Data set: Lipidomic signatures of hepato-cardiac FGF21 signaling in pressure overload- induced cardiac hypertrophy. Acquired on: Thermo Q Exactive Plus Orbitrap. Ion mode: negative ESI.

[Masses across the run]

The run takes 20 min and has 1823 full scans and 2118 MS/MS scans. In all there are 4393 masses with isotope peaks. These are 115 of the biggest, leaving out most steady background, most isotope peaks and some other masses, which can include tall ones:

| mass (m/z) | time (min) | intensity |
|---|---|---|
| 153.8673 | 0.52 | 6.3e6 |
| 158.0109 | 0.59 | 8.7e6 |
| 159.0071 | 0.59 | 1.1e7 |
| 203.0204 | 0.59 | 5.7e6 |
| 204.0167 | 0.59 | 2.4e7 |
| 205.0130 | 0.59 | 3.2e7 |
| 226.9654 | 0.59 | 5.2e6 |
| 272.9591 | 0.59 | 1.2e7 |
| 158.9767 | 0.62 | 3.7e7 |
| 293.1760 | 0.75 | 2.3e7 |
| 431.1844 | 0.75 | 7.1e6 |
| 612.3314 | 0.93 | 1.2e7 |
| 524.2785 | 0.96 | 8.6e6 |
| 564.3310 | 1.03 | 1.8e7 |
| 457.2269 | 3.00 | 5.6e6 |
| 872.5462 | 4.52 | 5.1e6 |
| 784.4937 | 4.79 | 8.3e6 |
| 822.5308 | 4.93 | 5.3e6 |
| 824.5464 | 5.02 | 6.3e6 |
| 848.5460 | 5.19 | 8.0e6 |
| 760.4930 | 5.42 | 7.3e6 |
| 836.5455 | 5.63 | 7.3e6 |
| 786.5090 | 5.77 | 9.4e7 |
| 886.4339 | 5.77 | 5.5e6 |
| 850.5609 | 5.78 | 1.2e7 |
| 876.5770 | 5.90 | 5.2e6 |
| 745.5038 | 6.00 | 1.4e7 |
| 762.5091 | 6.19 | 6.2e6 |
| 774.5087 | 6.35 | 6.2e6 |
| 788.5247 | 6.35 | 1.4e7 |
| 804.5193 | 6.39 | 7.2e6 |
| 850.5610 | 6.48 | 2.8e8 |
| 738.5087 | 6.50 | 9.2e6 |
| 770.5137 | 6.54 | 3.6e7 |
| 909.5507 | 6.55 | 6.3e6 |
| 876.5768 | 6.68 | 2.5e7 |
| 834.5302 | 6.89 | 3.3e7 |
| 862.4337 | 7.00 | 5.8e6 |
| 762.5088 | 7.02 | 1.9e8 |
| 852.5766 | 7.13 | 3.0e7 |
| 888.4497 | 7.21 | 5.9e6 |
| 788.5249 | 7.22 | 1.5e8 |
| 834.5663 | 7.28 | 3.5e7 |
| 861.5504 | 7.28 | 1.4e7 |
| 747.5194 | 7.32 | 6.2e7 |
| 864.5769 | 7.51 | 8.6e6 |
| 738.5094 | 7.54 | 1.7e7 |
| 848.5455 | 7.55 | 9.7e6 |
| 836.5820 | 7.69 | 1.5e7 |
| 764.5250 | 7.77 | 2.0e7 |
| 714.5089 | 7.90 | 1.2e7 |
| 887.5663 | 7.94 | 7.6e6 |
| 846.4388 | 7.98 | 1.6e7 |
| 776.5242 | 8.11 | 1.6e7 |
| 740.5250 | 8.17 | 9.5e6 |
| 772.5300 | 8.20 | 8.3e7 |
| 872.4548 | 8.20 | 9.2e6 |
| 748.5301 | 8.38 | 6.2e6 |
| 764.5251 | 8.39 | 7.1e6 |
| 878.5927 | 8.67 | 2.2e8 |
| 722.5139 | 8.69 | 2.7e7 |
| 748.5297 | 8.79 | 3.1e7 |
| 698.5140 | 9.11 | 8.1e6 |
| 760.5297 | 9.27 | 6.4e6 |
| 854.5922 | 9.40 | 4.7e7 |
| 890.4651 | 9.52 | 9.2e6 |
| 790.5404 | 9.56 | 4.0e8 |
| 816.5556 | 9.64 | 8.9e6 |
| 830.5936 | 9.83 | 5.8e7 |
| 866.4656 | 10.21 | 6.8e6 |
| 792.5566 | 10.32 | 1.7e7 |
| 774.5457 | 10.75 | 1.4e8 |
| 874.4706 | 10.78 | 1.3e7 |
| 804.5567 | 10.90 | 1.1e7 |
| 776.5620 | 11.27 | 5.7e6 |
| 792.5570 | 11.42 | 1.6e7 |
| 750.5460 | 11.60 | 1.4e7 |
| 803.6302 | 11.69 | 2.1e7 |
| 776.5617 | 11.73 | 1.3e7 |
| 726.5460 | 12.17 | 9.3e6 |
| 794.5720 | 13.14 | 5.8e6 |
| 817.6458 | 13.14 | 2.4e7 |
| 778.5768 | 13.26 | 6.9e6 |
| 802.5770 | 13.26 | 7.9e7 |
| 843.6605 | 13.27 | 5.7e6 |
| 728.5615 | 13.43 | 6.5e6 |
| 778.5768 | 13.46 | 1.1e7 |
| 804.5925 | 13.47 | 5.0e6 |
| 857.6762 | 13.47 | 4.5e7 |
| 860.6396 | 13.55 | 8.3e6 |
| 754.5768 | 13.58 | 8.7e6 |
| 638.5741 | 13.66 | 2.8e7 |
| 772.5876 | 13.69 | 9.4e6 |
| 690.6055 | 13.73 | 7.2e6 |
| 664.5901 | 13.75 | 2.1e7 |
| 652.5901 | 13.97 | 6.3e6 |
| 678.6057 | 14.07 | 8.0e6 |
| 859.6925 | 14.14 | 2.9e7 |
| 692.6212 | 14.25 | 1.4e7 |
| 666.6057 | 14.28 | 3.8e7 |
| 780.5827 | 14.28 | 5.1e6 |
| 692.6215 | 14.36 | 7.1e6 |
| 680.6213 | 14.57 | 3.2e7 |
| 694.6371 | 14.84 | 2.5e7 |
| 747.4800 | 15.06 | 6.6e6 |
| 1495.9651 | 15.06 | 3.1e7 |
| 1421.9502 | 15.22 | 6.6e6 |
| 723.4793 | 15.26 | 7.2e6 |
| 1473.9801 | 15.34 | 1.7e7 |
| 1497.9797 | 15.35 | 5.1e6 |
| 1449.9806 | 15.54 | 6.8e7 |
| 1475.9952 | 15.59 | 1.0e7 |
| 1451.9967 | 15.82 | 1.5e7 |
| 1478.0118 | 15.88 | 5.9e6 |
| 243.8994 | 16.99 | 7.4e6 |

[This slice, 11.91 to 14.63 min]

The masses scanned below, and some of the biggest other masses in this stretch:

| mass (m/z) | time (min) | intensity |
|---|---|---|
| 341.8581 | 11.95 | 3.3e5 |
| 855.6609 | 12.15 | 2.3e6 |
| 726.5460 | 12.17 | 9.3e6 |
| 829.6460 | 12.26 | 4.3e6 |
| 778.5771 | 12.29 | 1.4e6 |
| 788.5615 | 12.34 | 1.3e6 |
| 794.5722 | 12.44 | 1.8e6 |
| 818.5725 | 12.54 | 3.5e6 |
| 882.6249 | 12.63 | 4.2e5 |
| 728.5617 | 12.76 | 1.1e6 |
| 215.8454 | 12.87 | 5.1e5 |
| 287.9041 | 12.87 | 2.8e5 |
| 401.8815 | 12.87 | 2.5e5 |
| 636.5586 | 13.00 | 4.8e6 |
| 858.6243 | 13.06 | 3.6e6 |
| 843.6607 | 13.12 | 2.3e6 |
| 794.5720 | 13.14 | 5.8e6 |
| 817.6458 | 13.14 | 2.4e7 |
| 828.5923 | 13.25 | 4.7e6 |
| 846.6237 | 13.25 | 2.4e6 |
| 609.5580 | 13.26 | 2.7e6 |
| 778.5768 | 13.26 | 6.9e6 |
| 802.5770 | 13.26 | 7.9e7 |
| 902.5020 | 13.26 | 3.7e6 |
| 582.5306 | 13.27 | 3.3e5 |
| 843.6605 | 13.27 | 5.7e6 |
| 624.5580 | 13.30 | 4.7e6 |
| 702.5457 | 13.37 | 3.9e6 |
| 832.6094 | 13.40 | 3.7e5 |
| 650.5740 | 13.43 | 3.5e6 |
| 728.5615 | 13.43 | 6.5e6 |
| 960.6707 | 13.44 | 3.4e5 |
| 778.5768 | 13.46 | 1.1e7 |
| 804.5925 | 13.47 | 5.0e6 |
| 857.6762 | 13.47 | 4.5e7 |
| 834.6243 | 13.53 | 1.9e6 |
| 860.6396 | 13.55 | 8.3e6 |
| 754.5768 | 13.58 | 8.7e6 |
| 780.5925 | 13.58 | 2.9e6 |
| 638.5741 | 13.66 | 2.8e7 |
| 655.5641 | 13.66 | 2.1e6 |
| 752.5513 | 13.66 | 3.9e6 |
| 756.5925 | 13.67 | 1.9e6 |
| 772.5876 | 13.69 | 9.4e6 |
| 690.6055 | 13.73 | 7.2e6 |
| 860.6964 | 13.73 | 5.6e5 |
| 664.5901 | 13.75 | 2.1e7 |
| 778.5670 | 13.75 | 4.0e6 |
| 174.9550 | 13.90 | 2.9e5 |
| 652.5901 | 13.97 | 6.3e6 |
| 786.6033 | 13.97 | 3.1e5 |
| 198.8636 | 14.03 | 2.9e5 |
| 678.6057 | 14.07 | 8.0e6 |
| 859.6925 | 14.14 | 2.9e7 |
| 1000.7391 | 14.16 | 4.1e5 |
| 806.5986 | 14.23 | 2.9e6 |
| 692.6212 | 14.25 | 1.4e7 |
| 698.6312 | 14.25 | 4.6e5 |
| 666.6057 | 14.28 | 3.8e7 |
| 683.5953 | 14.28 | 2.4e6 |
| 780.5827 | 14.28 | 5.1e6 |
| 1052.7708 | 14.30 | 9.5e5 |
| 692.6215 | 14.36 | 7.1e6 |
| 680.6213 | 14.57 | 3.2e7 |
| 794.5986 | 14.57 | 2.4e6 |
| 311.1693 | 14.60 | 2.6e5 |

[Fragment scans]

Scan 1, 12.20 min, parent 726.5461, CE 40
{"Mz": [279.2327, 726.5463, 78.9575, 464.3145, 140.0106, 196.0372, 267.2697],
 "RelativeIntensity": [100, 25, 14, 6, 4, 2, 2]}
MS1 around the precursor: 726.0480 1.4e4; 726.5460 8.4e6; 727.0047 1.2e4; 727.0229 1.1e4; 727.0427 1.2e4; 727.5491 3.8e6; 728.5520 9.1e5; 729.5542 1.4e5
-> Ion C41H77NO7P-, likely [M-H]- of C41H78NO7P; structure open. Confidence 0.98.
Peaks:
726.5463 C41H77NO7P- precursor
464.3145 C23H47NO6P-
279.2327 C18H31O2-

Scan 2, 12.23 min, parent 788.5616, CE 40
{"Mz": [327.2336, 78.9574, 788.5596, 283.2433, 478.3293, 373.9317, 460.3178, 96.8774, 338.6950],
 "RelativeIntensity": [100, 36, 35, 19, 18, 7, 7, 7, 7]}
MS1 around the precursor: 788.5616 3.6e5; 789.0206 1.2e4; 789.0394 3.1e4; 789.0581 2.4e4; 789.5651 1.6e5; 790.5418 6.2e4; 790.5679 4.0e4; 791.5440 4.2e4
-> Ion C46H79NO7P-, likely [M-H]- of C46H80NO7P; structure open. Confidence 0.93. Likely class: Glycerophospholipids.
Peaks:
788.5596 C46H79NO7P- precursor
478.3293 C24H49NO6P-
327.2336 C22H31O2-
283.2433 C21H31-

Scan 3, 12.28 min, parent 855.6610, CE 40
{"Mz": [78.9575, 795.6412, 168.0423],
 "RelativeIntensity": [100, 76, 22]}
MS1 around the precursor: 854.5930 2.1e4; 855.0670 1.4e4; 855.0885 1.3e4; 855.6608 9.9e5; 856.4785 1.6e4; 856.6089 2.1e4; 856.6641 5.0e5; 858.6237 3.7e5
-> sphingomyelin; SM 42:3;O2; C47H91N2O6P; [M+HCOO]-.
Peaks:
168.0423 C4H11NO4P-

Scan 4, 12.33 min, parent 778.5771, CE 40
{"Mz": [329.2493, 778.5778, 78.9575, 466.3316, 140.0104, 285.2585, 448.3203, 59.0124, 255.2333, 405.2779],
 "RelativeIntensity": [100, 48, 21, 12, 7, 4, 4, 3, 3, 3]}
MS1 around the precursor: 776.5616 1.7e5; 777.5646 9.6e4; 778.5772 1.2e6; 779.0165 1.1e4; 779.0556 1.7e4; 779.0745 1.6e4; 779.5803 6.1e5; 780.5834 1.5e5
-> Ion C45H81NO7P-, likely [M-H]- of C45H82NO7P; structure open. Confidence 1.00.
Peaks:
778.5778 C45H81NO7P- precursor
329.2493 C22H33O2-

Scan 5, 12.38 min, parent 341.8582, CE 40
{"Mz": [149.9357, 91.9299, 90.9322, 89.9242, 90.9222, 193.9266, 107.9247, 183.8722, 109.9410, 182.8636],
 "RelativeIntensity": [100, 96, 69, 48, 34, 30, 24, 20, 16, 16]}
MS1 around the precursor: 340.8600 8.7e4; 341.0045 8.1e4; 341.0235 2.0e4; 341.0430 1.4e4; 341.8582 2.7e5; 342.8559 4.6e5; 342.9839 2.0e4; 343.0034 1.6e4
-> Reads as inorganic or metal-containing ion. Confidence 0.80.

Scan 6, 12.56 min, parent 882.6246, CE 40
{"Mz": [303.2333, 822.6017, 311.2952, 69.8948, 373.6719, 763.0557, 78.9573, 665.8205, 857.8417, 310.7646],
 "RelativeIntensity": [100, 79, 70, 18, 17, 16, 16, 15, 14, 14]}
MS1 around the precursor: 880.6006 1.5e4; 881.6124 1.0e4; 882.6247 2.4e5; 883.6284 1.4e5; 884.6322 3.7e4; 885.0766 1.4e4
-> The fragments point to phosphatidylcholine: PC 20:0_20:4, C48H88NO8P, [M+HCOO]-.
Peaks:
822.6017 C47H85NO8P- loss of C2H4O2
311.2952 C20H39O2-
303.2333 C20H31O2-

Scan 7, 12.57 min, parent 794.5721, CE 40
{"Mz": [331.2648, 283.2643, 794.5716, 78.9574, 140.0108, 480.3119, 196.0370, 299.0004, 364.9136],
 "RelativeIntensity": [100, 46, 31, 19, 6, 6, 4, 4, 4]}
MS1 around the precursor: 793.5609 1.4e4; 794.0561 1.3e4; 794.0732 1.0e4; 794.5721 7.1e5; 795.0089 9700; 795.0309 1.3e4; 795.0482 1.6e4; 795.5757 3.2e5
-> The fragments point to phosphatidylethanolamine: PE 18:0_22:4, C45H82NO8P, [M-H]-.
Peaks:
794.5716 C45H81NO8P- precursor
331.2648 C22H35O2-
283.2643 C18H35O2-
196.0370 C5H11NO5P-
140.0108 C2H7NO4P-

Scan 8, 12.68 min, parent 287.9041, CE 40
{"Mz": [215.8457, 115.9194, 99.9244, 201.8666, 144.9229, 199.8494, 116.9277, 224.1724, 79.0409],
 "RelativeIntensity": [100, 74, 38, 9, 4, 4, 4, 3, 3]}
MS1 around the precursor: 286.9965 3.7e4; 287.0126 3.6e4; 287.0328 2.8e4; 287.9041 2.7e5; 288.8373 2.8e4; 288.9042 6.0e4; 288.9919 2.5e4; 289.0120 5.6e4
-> Reads as inorganic or metal-containing ion. Confidence 0.80.

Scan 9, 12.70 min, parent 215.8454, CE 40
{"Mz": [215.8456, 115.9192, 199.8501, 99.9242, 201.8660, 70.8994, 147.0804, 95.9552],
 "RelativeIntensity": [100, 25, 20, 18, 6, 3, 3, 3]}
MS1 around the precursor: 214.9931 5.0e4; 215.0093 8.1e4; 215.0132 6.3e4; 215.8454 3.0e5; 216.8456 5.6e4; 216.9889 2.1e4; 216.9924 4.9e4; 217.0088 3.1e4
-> Reads as inorganic or metal-containing ion. Confidence 0.80.

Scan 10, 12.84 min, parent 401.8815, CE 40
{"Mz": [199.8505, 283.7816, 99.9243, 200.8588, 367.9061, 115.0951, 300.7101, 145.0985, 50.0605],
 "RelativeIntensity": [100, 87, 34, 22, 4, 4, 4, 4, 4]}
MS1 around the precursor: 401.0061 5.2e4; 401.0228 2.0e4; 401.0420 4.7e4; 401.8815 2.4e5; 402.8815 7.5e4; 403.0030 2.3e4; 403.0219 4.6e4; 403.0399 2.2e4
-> Reads as inorganic or metal-containing ion. Confidence 0.80.

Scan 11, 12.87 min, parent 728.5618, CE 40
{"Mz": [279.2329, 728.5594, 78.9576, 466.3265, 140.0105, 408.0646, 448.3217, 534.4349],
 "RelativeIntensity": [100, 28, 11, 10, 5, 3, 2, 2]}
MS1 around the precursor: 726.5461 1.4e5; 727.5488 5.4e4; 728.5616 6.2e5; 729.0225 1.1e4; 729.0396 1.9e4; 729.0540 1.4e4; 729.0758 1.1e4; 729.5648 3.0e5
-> Lipid PE O-36:2 (C41H80NO7P, [M-H]-); chains and positions are not fixed. This scan alone may not settle the call. Confidence 0.90.
Peaks:
728.5594 C41H79NO7P- precursor
279.2329 C18H31O2-

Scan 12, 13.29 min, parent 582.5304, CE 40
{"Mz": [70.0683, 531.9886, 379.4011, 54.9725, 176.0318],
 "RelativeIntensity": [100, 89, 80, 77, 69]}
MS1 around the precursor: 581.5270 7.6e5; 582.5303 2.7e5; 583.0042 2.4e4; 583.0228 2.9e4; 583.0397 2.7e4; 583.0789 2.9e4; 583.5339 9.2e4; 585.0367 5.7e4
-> Ion formula probably C35H69N2O4-. The selected precursor is its M+1 isotope peak.

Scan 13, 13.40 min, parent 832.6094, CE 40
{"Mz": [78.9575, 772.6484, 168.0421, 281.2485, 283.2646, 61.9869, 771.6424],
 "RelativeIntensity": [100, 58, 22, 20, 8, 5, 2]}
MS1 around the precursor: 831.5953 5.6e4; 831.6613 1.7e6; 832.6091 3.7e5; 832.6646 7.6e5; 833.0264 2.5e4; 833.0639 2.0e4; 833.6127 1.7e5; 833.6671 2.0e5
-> Ion formula C45H87NO10P-; adduct and structure open. This scan alone may not settle the call. Some main peaks are unassigned, so the spectrum may be mixed. The spectrum may be mixed.

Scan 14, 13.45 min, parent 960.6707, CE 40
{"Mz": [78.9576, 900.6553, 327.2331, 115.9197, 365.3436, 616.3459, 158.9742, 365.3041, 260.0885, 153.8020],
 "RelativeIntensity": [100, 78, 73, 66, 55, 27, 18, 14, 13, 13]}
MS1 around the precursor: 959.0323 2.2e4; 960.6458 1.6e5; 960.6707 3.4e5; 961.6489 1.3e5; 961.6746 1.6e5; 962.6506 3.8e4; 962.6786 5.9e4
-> Ion formula C55H95NO10P-; adduct and structure open.

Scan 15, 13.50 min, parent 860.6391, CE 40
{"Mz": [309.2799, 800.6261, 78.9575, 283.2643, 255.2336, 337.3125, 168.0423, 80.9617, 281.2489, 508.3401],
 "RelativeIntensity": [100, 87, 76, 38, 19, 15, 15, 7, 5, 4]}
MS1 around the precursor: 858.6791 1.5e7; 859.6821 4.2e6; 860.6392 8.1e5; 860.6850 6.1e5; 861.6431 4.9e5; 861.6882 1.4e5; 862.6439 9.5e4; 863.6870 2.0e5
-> Ion C47H91NO10P-, likely [M+HCOO]- of C46H90NO8P; structure open.

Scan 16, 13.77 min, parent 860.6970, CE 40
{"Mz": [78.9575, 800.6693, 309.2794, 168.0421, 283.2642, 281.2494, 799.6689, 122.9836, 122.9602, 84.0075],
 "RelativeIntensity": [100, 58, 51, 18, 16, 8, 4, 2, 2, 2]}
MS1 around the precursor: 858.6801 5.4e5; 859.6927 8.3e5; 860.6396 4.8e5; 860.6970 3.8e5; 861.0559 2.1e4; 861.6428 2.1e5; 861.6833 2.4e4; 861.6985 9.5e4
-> Ion formula probably C48H96N2O8P-. The selected precursor is its M+1 isotope peak. The spectrum may be mixed.

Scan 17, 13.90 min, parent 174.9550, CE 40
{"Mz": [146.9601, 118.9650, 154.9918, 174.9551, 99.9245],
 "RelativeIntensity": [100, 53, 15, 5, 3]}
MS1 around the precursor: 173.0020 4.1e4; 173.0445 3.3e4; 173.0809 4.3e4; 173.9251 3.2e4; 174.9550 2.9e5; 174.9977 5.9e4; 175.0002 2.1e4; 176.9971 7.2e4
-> Reads as inorganic or metal-containing ion. This scan alone may not settle the call. Confidence 0.78.

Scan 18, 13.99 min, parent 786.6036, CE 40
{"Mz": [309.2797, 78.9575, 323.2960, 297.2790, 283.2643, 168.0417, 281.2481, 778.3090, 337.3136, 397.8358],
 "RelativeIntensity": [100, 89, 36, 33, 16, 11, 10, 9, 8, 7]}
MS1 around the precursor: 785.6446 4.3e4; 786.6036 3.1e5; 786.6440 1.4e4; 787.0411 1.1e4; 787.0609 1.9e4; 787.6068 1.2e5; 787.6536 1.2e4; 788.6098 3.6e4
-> Ion C44H85NO8P-, likely [M-H]- of C44H86NO8P; structure open. Confidence 0.85. Likely class: Glycerophospholipids.
Peaks:
323.2960 C21H39O2-
309.2797 C20H37O2-
297.2790 C19H37O2-
283.2643 C18H35O2-
281.2481 C18H33O2-
168.0417 C8H8O4-•

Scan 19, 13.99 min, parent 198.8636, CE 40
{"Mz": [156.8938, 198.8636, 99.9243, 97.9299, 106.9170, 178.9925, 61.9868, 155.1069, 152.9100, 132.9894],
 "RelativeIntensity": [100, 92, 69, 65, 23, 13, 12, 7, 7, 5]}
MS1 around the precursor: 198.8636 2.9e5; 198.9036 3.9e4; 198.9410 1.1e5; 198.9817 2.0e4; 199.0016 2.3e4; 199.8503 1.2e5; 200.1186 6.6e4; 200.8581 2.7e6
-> Reads as inorganic or metal-containing ion. Confidence 0.80.

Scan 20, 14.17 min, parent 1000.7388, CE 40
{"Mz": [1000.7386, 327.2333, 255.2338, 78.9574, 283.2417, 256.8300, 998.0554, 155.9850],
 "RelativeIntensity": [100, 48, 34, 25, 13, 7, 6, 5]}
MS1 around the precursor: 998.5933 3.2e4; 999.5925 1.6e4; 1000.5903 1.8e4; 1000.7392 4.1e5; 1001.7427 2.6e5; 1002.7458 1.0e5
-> Tentatively CCC=CCC=CCC=CCC=CCC=CCC=CCCC(=O)OC(COC(=O)CCCCCCCCCCCCCCC)COP(=O)(O)OCCNC(=O)CCCCCCCCCCCCCCC or a related isomer (C59H104NO9P, [M-H]-). Confidence 0.55.
Peaks:
1000.7386 C59H103NO9P- precursor
327.2333 C22H31O2-
255.2338 C16H31O2-
155.9850 C5H3NO3P-

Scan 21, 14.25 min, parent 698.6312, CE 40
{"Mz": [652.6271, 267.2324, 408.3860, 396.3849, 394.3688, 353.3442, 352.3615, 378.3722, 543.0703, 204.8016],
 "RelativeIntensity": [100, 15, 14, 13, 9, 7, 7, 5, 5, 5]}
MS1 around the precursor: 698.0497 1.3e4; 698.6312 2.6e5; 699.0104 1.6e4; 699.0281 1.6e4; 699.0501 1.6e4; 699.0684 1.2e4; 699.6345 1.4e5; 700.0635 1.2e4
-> Ion formula C42H84NO6-; adduct and structure open.

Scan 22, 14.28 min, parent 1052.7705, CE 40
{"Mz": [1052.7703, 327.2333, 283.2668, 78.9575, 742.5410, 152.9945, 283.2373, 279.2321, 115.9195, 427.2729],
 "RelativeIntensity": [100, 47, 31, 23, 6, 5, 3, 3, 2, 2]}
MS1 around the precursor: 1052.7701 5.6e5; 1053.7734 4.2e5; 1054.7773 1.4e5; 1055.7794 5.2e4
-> Ion C63H107NO9P-, likely [M-H]- of C63H108NO9P; structure open.

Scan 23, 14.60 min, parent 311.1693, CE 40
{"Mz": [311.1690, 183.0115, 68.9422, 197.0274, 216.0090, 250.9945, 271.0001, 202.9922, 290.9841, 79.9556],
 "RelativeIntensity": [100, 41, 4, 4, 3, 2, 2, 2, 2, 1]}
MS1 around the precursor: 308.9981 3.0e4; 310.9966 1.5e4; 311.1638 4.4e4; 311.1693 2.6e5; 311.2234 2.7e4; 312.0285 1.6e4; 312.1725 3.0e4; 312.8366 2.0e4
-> Ion formula probably C17H27O3S-. The call may need more than this one scan. Confidence 0.81.
Peaks:
311.1690 C17H27O3S- precursor
197.0274 C9H9O3S- loss of C8H18
183.0115 C8H7O3S- loss of C9H20
Chance of each structure for C17H28O3S [M-H]-:
C11-LAS, CCCCCCC(CCCC)c1ccc(S(=O)(=O)O)cc1 0.05
4-undecan-3-ylbenzenesulfonic acid, CCCCCCCCC(CC)c1ccc(S(=O)(=O)O)cc1 0.04
4-undecan-2-ylbenzenesulfonic acid, CCCCCCCCCC(C)c1ccc(S(=O)(=O)O)cc1 0.03
none of these 0.88

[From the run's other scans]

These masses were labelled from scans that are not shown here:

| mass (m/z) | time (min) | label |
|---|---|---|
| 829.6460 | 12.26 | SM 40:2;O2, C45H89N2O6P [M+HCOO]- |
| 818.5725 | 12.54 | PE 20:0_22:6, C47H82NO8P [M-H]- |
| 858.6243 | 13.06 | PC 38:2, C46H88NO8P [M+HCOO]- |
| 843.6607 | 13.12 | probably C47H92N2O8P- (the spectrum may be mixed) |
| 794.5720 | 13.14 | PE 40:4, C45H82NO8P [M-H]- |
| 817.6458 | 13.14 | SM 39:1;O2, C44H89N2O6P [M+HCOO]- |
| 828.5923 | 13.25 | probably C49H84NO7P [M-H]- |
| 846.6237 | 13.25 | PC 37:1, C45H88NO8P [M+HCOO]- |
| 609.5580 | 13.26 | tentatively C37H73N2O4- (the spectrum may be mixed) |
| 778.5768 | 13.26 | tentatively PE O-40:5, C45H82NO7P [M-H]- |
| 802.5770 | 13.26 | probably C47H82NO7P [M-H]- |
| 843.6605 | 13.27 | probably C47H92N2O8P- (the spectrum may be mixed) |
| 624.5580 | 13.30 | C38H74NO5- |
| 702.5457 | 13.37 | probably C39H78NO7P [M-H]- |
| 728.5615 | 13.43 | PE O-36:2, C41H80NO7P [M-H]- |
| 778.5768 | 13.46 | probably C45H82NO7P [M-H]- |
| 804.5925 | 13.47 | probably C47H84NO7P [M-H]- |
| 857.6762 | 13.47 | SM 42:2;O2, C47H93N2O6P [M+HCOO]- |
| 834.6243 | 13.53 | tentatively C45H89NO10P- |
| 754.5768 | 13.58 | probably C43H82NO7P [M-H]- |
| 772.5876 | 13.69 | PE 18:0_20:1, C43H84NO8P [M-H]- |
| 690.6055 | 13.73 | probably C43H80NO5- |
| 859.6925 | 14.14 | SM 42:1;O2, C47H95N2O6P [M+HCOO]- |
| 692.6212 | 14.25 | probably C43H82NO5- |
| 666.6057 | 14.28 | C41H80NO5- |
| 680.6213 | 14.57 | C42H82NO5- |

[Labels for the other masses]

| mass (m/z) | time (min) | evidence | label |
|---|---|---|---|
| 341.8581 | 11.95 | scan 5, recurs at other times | probably an inorganic or metal-containing ion (perhaps background, or a peak's tail) |
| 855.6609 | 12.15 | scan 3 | SM 42:3;O2, C47H91N2O6P [M+HCOO]- |
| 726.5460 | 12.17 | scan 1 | probably C41H78NO7P [M-H]- |
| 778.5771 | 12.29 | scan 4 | probably C45H82NO7P [M-H]- |
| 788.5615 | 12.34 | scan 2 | probably C46H80NO7P [M-H]- |
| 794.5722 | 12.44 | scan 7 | PE 18:0_22:4, C45H82NO8P [M-H]- |
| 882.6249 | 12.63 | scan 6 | PC 20:0_20:4, C48H88NO8P [M+HCOO]- |
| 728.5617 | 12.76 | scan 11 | likely PE O-36:2, C41H80NO7P [M-H]- |
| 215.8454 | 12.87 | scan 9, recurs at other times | probably an inorganic or metal-containing ion (perhaps background, or a peak's tail) |
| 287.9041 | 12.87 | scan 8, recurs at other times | probably an inorganic or metal-containing ion (perhaps background, or a peak's tail) |
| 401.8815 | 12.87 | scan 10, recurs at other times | probably an inorganic or metal-containing ion (perhaps background, or a peak's tail) |
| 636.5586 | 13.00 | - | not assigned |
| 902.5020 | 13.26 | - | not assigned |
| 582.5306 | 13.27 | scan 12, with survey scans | probably an isotope peak of 581.5270 |
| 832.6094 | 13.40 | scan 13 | probably C45H87NO10P- (the spectrum may be mixed) |
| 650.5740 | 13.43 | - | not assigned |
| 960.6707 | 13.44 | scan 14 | probably C55H95NO10P- |
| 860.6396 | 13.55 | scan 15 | probably C46H90NO8P [M+HCOO]- |
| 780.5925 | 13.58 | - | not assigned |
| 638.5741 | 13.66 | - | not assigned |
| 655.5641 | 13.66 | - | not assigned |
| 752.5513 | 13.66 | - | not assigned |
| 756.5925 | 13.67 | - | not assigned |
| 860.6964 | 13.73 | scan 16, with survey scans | probably an isotope peak of 859.6929 |
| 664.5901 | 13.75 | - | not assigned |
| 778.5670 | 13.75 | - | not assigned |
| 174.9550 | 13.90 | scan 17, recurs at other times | probably an inorganic or metal-containing ion (perhaps background, or a peak's tail) |
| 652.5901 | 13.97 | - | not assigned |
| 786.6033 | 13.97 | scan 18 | probably C44H86NO8P [M-H]- |
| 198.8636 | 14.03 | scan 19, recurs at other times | probably an inorganic or metal-containing ion (perhaps background, or a peak's tail) |
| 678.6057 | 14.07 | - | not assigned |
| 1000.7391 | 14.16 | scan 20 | tentatively CCC=CCC=CCC=CCC=CCC=CCC=CCCC(=O)OC(COC(=O)CCCCCCCCCCCCCCC)COP(=O)(O)OCCNC(=O)CCCCCCCCCCCCCCC or an isomer, C59H104NO9P [M-H]- |
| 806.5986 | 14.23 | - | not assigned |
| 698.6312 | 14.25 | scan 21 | probably C42H84NO6- |
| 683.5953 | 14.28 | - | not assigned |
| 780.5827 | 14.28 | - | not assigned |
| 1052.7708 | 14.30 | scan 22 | probably C63H108NO9P [M-H]- |
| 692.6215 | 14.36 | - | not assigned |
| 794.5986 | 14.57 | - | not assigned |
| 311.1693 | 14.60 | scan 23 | tentatively C17H27O3S- |